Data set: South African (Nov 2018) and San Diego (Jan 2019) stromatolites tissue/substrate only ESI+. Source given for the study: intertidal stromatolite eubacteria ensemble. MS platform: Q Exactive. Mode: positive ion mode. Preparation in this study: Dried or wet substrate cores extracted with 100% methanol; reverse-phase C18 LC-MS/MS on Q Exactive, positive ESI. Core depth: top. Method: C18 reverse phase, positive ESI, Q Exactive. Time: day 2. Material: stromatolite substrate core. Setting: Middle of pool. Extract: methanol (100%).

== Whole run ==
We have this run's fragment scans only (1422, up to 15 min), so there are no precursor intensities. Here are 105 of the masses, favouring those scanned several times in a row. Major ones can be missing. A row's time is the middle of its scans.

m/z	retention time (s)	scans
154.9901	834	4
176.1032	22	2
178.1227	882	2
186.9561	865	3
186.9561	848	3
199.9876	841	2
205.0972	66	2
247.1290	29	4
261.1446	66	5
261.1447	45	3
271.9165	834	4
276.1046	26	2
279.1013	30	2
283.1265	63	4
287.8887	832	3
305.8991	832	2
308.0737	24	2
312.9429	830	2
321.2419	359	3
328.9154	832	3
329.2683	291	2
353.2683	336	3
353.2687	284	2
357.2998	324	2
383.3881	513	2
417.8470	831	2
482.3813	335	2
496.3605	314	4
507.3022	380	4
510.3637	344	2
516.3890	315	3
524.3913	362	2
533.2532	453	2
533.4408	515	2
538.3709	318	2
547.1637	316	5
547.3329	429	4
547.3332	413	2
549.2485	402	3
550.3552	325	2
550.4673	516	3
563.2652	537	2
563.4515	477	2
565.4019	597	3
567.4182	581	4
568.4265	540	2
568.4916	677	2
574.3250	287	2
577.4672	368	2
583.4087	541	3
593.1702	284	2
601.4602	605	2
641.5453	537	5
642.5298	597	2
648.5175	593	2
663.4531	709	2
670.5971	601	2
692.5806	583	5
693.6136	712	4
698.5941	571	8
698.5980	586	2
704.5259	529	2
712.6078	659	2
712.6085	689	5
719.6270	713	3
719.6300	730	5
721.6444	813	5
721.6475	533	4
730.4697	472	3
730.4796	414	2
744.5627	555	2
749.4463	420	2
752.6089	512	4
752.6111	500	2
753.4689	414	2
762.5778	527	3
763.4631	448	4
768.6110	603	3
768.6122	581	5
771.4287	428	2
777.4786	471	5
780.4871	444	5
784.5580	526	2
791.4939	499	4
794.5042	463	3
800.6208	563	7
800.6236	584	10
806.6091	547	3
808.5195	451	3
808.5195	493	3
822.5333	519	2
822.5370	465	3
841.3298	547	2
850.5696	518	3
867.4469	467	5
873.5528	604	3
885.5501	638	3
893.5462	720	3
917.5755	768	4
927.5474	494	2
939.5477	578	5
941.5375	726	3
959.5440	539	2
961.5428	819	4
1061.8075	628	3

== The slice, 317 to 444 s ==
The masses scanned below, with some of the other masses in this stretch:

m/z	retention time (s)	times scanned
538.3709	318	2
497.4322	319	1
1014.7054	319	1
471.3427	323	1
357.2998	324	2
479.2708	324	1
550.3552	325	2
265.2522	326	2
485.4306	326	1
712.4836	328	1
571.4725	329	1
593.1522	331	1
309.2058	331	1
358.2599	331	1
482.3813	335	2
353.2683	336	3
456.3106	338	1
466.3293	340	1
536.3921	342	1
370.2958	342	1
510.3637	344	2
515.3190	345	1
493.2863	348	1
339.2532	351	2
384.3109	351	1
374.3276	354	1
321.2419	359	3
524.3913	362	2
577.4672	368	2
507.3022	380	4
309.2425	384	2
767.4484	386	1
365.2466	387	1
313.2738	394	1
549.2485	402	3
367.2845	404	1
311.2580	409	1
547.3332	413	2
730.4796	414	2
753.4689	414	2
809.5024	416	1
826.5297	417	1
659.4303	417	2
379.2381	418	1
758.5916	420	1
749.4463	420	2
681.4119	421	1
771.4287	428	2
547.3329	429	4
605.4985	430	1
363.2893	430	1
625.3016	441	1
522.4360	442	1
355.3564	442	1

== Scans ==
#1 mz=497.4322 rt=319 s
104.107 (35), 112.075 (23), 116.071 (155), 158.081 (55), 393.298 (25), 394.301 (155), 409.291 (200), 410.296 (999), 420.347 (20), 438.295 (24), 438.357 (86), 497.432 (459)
Ion formula probably C29H57N2O4+. A better scan would help confirm this. Much of the strong signal is not assigned to this ion.

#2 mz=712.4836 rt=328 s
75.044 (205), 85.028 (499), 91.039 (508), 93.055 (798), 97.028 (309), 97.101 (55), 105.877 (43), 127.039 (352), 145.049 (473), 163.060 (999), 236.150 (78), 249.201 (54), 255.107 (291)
Likely formula C35H66O13 ([M+NH4]+, ion C35H70NO13+). Estimated probability 0.99.
Assigned peaks:
255.107 C9H19O8+
236.150 C10H22NO5+
163.060 C6H11O5+
145.049 C6H9O4+
127.039 C6H7O3+
97.101 C7H13+
97.028 C5H5O2+
93.055 C3H9O3+
91.039 C3H7O3+
85.028 C4H5O2+
75.044 C3H7O2+

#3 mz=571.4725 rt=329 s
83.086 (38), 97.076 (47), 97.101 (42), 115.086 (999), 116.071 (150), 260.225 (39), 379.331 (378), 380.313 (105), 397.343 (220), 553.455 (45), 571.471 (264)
Fragments with one fitting formula: 116.071 C5H10NO2+, 115.086 C5H11N2O+. Formula: undetermined. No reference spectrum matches.

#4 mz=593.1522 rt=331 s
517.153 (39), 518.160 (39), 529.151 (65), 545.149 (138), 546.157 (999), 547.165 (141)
Precursor loses CH4S to 545.149. Ranked ion formulas (unconfirmed): C28H33O10S2+ 0.11. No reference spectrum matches.

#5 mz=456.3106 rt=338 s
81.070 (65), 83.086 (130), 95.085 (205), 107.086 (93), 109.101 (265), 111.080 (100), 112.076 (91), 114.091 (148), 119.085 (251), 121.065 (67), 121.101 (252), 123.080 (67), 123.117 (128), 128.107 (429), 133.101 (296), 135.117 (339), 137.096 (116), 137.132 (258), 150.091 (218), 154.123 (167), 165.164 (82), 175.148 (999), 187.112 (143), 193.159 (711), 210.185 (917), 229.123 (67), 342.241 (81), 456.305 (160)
Formula only (level 4): C28H41NO4, [M+H]+.
Assigned peaks:
342.241 C22H32NO2+
229.123 C15H17O2+
210.185 C13H24NO+
193.159 C13H21O+
187.112 C13H15O+
175.148 C13H19+
165.164 C12H21+
154.123 C9H16NO+
150.091 C9H12NO+
137.132 C10H17+
137.096 C9H13O+
135.117 C10H15+
133.101 C10H13+
128.107 C7H14NO+
123.117 C9H15+
123.080 C8H11O+
121.101 C9H13+
121.065 C8H9O+
119.085 C9H11+
114.091 C6H12NO+
112.076 C6H10NO+
111.080 C7H11O+
109.101 C8H13+
107.086 C8H11+
95.085 C7H11+
83.086 C6H11+
81.070 C6H9+

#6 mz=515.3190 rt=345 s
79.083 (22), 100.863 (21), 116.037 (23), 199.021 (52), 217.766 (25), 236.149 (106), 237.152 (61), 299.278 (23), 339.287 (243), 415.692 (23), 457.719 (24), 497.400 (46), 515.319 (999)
Likely formula C25H48O9 ([M+Na]+, ion C25H48NaO9+). Estimated probability 0.96. Class: Organooxygen compounds.
Assigned peaks:
515.319 C25H48NaO9+ precursor
339.287 C19H40NaO3+
199.021 C6H8NaO6+
Chance of each structure for C25H48O9 [M+Na]+:
11% Kribelloside D, CC(C)CCCCCCCCCCCCCOCC(O)COC1OC(C(=O)O)C(O)C(O)C1O
3% CCCCCCCCCCCCCCCCOCC(O)COC1OC(C(=O)O)C(O)C(O)C1O (in silico)
86% none of these

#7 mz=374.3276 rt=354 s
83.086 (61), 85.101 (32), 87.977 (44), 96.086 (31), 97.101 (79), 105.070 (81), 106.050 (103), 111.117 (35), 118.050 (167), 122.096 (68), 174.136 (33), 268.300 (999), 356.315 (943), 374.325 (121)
Likely formula C21H43NO4 ([M+H]+, ion C21H44NO4+). Estimated probability 0.98.
Assigned peaks:
374.325 C21H44NO4+ precursor
356.315 C21H42NO3+ (H2O lost)
268.300 C18H38N+
122.096 C8H12N+
118.050 C4H8NO3+
106.050 C3H8NO3+
105.070 C8H9+
97.101 C7H13+
83.086 C6H11+

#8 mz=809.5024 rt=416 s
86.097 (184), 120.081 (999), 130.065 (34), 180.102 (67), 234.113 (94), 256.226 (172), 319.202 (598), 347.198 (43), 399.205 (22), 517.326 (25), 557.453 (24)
Fragments with one fitting formula: 120.081 C8H10N+, 86.097 C5H12N+. Commonly read as 120.081 (phenylalanine immonium), 86.097 (leucine or isoleucine immonium), though other structures fit. Formula: undetermined. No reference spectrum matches.

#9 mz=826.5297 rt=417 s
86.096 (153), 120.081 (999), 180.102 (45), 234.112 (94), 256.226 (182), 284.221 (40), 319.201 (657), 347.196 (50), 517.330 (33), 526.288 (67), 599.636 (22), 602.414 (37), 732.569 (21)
Fragments with one fitting formula: 120.081 C8H10N+, 86.096 C5H12N+. Commonly read as 120.081 (phenylalanine immonium), 86.096 (leucine or isoleucine immonium), though other structures fit. Formula: undetermined. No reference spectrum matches.

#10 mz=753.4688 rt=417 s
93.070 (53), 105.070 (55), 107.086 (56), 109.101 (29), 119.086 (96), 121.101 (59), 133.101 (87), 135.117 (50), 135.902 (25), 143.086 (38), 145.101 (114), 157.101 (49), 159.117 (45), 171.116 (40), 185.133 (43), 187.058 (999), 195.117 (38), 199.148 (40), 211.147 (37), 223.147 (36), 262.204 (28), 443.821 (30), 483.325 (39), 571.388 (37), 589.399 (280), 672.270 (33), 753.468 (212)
Likely formula C46H66O7 ([M+Na]+, ion C46H66NaO7+). Estimated probability 0.71. Class: Prenol lipids.
Assigned peaks:
753.468 C46H66NaO7+ precursor
589.399 C40H54NaO2+
199.148 C15H19+
187.058 C6H12NaO5+
185.133 C14H17+
171.116 C13H15+
159.117 C12H15+
157.101 C12H13+
145.101 C11H13+
135.117 C10H15+
133.101 C10H13+
121.101 C9H13+
119.086 C9H11+
107.086 C8H11+
105.070 C8H9+
93.070 C7H9+
Chance of each structure for C46H66O7 [M+Na]+:
15% Myxoxanthophyll, CC(C=CC=C(C)C=CC=C(C)C=CC(OC1OC(C)C(O)C(O)C1O)C(C)(C)O)=CC=CC=C(C)C=CC=C(C)C=CC1=C(C)CC(O)CC1(C)C
85% none of these

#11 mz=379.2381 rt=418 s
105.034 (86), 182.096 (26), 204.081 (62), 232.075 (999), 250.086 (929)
Formula C24H27NO2, ion [M+NH4]+. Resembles Octocrylene (CCCCC(CC)COC(=O)C(C#N)=C(c1ccccc1)c1ccccc1) but not peak for peak; possibly an isomer. Belongs to Benzene and substituted derivatives.
Assigned peaks:
250.086 C16H12NO2+
204.081 C15H10N+
105.034 C7H5O+

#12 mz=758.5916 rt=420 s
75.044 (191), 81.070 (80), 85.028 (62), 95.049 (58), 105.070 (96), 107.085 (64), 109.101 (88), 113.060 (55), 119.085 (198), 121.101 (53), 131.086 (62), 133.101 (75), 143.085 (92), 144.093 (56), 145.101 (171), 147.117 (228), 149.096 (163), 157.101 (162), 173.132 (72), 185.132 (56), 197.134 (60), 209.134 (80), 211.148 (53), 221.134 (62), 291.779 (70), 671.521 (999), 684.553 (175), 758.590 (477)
Fragments with one fitting formula: 173.132 C13H17+, 157.101 C12H13+, 149.096 C10H13O+, 147.117 C11H15+, 145.101 C11H13+, 143.085 C11H11+, 133.101 C10H13+, 131.086 C10H11+, 121.101 C9H13+, 119.085 C9H11+, 113.060 C6H9O2+, 109.101 C8H13+, 107.085 C8H11+, 105.070 C8H9+, 95.049 C6H7O+, 85.028 C4H5O2+, 81.070 C6H9+, 75.044 C3H7O2+. Formula: undetermined. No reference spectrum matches.

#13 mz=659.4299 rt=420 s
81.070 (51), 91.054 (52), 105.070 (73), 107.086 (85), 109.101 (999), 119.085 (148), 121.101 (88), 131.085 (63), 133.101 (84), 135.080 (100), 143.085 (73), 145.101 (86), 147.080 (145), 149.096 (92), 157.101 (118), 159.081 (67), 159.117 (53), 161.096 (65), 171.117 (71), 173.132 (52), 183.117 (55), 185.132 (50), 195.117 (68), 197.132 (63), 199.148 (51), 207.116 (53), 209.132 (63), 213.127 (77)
Fucoxanthin, C42H58O6, [M+H]+, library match (level 2). SMILES CC(=O)OC1CC(C)(C)C(=C=CC(C)=CC=CC(C)=CC=CC=C(C)C=CC=C(C)C(=O)CC23OC2(C)CC(O)CC3(C)C)C(C)(O)C1. Class: Lipids and lipid-like molecules > Prenol lipids.
Assigned peaks:
213.127 C15H17O+
209.132 C16H17+
207.116 C16H15+
199.148 C15H19+
197.132 C15H17+
195.117 C15H15+
185.132 C14H17+
183.117 C14H15+
173.132 C13H17+
171.117 C13H15+
161.096 C11H13O+
159.117 C12H15+
159.081 C11H11O+
157.101 C12H13+
149.096 C10H13O+
147.080 C10H11O+
145.101 C11H13+
143.085 C11H11+
135.080 C9H11O+
133.101 C10H13+
131.085 C10H11+
121.101 C9H13+
119.085 C9H11+
109.101 C8H13+
107.086 C8H11+
105.070 C8H9+
91.054 C7H7+
81.070 C6H9+

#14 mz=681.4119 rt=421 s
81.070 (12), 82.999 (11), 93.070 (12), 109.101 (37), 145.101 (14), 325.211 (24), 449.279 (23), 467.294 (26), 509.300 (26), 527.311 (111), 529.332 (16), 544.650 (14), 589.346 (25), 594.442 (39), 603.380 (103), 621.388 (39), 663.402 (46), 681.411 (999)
Comes out with scan 13, and together they fit one molecule, C42H58O6, as [M+H]+ there and [M+Na]+ here. Likely Fucoxanthin, CC(=O)OC1CC(C)(C)C(=C=CC(C)=CC=CC(C)=CC=CC=C(C)C=CC=C(C)C(=O)CC23OC2(C)CC(O)CC3(C)C)C(C)(O)C1 (C42H58O6, [M+Na]+). Estimated probability 0.76. Class: Prenol lipids.
Assigned peaks:
681.411 C42H58NaO6+ precursor
663.402 C42H56NaO5+ (H2O lost)
603.380 C40H52NaO3+ (C2H6O3 lost)
529.332 C35H45O4+
527.311 C33H44NaO4+
509.300 C33H42NaO3+
467.294 C33H39O2+
145.101 C11H13+
109.101 C8H13+
93.070 C7H9+
81.070 C6H9+
Chance of each structure for C42H58O6 [M+Na]+:
76% Fucoxanthin, CC(=O)OC1CC(C)(C)C(=C=CC(C)=CC=CC(C)=CC=CC=C(C)C=CC=C(C)C(=O)CC23OC2(C)CC(O)CC3(C)C)C(C)(O)C1
3% CC(=O)OC1CC(C)(C)C2(C=CC(C)=CC=CC(C)=CC=CC=C(C)C=CC=C(C)C(=O)CC34OC3(C)CC(O)CC4(C)C)OC2(C)C1
21% none of these

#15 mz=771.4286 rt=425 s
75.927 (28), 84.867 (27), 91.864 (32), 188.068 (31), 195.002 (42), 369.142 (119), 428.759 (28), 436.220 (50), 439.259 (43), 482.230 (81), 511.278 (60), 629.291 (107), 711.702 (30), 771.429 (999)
Likely formula C42H60N4O8 ([M+Na]+, ion C42H60N4NaO8+). Estimated probability 0.87. Class: Peptidomimetics. This ion alone may not settle the call.
Assigned peaks:
771.429 C42H60N4NaO8+ precursor
629.291 C33H42N4NaO7+
436.220 C23H31N3NaO4+
369.142 C18H22N2NaO5+
195.002 C5H4N2NaO5+
188.068 C9H11NNaO2+

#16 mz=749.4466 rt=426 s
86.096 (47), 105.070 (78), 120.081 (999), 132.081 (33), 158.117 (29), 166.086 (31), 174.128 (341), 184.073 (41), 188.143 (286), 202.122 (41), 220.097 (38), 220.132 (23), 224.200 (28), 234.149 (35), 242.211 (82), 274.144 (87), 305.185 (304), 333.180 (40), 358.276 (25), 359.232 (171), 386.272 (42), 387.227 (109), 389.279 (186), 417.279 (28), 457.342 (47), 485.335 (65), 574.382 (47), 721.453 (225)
Likely formula C42H60N4O8 ([M+H]+, ion C42H61N4O8+). Estimated probability 0.94. Class: Peptidomimetics.
Assigned peaks:
721.453 C41H61N4O7+ (CO lost)
457.342 C28H45N2O3+
389.279 C23H37N2O3+
387.227 C22H31N2O4+
359.232 C21H31N2O3+
333.180 C18H25N2O4+
305.185 C17H25N2O3+
274.144 C16H20NO3+
242.211 C14H28NO2+
202.122 C13H16NO+
188.143 C13H18N+
174.128 C12H16N+
120.081 C8H10N+
105.070 C8H9+
86.096 C5H12N+

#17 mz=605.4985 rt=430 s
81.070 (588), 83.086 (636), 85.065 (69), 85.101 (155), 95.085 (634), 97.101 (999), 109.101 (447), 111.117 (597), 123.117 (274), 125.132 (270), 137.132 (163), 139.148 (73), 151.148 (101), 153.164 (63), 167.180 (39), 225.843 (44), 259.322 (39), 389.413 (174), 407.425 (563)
[M+H]+ of C34H68O8; a weak lead is CC(O)CCCCCCCCCCCCCCCCCCCCCCCC(O)CCOC1OC(CO)C(O)C(O)C1O or something close to it. Estimated probability 0.65. Class: Fatty Acyls.
Assigned peaks:
407.425 C28H55O+
153.164 C11H21+
151.148 C11H19+
139.148 C10H19+
137.132 C10H17+
125.132 C9H17+
123.117 C9H15+
111.117 C8H15+
109.101 C8H13+
97.101 C7H13+
95.085 C7H11+
85.101 C6H13+
85.065 C5H9O+
83.086 C6H11+
81.070 C6H9+

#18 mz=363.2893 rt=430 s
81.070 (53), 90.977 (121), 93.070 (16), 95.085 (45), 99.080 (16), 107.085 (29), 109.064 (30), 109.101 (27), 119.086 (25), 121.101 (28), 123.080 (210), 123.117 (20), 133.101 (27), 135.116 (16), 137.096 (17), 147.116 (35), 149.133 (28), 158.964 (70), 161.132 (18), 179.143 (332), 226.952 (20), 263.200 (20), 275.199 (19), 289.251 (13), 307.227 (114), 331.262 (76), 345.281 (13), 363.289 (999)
[M+H]+ of C23H38O3; a weak lead is methyl 11-(3,4-dimethyl-5-pentylfuran-2-yl)undec-10-enoate, CCCCCc1oc(C=CCCCCCCCCC(=O)OC)c(C)c1C or something close to it. A better scan would help confirm this. Estimated probability 0.63.
Assigned peaks:
363.289 C23H39O3+ precursor
331.262 C22H35O2+ (CH4O lost)
307.227 C19H31O3+ (C4H8 lost)
275.199 C18H27O2+ (C5H12O lost)
263.200 C17H27O2+
179.143 C12H19O+
161.132 C12H17+
149.133 C11H17+
147.116 C11H15+
137.096 C9H13O+
135.116 C10H15+
133.101 C10H13+
123.117 C9H15+
123.080 C8H11O+
121.101 C9H13+
119.086 C9H11+
109.101 C8H13+
109.064 C7H9O+
107.085 C8H11+
99.080 C6H11O+
95.085 C7H11+
93.070 C7H9+
81.070 C6H9+

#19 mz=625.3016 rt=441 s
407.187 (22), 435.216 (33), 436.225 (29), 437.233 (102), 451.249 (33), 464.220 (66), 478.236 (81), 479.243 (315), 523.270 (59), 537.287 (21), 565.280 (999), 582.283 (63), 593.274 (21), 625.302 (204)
Likely formula C36H40N4O6 ([M+H]+, ion C36H41N4O6+). Estimated probability 0.79. Class: Tetrapyrroles and derivatives.
Assigned peaks:
625.302 C36H41N4O6+ precursor
565.280 C34H37N4O4+ (C2H4O2 lost)
523.270 C32H35N4O3+

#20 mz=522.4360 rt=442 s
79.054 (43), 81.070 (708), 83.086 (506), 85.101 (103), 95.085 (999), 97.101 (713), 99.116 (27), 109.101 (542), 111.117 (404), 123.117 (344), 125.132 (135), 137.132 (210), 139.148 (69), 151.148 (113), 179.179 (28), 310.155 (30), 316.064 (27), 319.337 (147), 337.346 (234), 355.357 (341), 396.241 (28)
Ranked ion formulas (unconfirmed): C28H60NO7+ 0.64. Top candidate: [M+NH4]+ of C28H56O7. Under C28H60NO7+: assigned ions: 355.357 C23H47O2+, 151.148 C11H19+, 139.148 C10H19+, 137.132 C10H17+, 125.132 C9H17+, 123.117 C9H15+, 111.117 C8H15+, 109.101 C8H13+, 97.101 C7H13+, 95.085 C7H11+, 85.101 C6H13+, 83.086 C6H11+, 81.070 C6H9+, 79.054 C6H7+. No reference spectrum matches.

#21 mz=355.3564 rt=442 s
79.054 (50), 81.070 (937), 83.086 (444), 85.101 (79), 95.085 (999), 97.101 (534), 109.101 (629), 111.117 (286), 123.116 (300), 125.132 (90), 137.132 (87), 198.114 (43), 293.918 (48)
Composition C23H47O2+; not identified further. Estimated probability 0.91.
Assigned peaks:
137.132 C10H17+
125.132 C9H17+
123.116 C9H15+
111.117 C8H15+
109.101 C8H13+
97.101 C7H13+
95.085 C7H11+
85.101 C6H13+
83.086 C6H11+
81.070 C6H9+
79.054 C6H7+

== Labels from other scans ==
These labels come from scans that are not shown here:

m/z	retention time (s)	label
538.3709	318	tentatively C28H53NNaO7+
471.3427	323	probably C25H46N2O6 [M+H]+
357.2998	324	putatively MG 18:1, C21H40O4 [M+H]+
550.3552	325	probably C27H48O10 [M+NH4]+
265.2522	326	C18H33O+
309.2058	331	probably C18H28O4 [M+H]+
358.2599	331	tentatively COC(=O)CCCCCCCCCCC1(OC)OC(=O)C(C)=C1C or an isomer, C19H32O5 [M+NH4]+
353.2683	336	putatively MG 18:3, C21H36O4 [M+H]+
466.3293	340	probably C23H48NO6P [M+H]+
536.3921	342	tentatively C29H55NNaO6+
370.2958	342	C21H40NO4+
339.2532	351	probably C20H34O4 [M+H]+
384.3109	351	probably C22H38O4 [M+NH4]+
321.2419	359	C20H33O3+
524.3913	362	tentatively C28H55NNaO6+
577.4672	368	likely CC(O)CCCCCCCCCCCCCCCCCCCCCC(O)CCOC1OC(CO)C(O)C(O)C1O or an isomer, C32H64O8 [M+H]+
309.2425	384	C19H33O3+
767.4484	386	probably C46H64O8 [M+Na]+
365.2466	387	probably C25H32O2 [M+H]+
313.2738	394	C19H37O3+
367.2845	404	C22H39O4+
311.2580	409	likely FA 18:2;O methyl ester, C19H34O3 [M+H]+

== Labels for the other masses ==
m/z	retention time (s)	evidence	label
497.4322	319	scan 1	tentatively C29H57N2O4+ (the spectrum may be mixed)
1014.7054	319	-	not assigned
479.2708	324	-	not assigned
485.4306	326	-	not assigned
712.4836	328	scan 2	probably C35H66O13 [M+NH4]+
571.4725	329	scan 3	not assigned
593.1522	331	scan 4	not assigned
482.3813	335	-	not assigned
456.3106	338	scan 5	probably C28H41NO4 [M+H]+
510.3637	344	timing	probably [M+NH4]+ of the molecule that gives 515.3190 (C25H48O9)
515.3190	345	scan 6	probably C25H48O9 [M+Na]+
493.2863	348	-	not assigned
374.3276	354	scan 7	probably C21H43NO4 [M+H]+
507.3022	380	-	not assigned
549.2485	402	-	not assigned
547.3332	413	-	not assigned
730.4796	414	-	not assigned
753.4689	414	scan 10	probably C46H66O7 [M+Na]+
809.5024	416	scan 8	not assigned
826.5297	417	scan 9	not assigned
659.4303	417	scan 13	putatively Fucoxanthin, C42H58O6 [M+H]+
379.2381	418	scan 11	tentatively Octocrylene or an isomer, C24H27NO2 [M+NH4]+, usually a lab contaminant
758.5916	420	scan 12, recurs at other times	not assigned (perhaps background, or a peak's tail)
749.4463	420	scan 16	probably C42H60N4O8 [M+H]+
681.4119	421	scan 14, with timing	probably [M+Na]+ of the molecule that gives 659.4303 (putatively Fucoxanthin)
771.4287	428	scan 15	probably C42H60N4O8 [M+Na]+
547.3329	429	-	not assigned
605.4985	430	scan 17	tentatively CC(O)CCCCCCCCCCCCCCCCCCCCCCCC(O)CCOC1OC(CO)C(O)C(O)C1O or an isomer, C34H68O8 [M+H]+
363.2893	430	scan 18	tentatively methyl 11-(3,4-dimethyl-5-pentylfuran-2-yl)undec-10-enoate or an isomer, C23H38O3 [M+H]+
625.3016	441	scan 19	probably C36H40N4O6 [M+H]+
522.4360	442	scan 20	not assigned
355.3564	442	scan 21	C23H47O2+

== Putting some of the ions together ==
- At 345 s, 2 masses probably come from one molecule, C25H48O9: 515.3190 [M+Na]+ and 510.3637 [M+NH4]+.
- At 417 s, 2 masses probably come from one molecule, putatively Fucoxanthin (C42H58O6): 659.4303 [M+H]+ and 681.4119 [M+Na]+.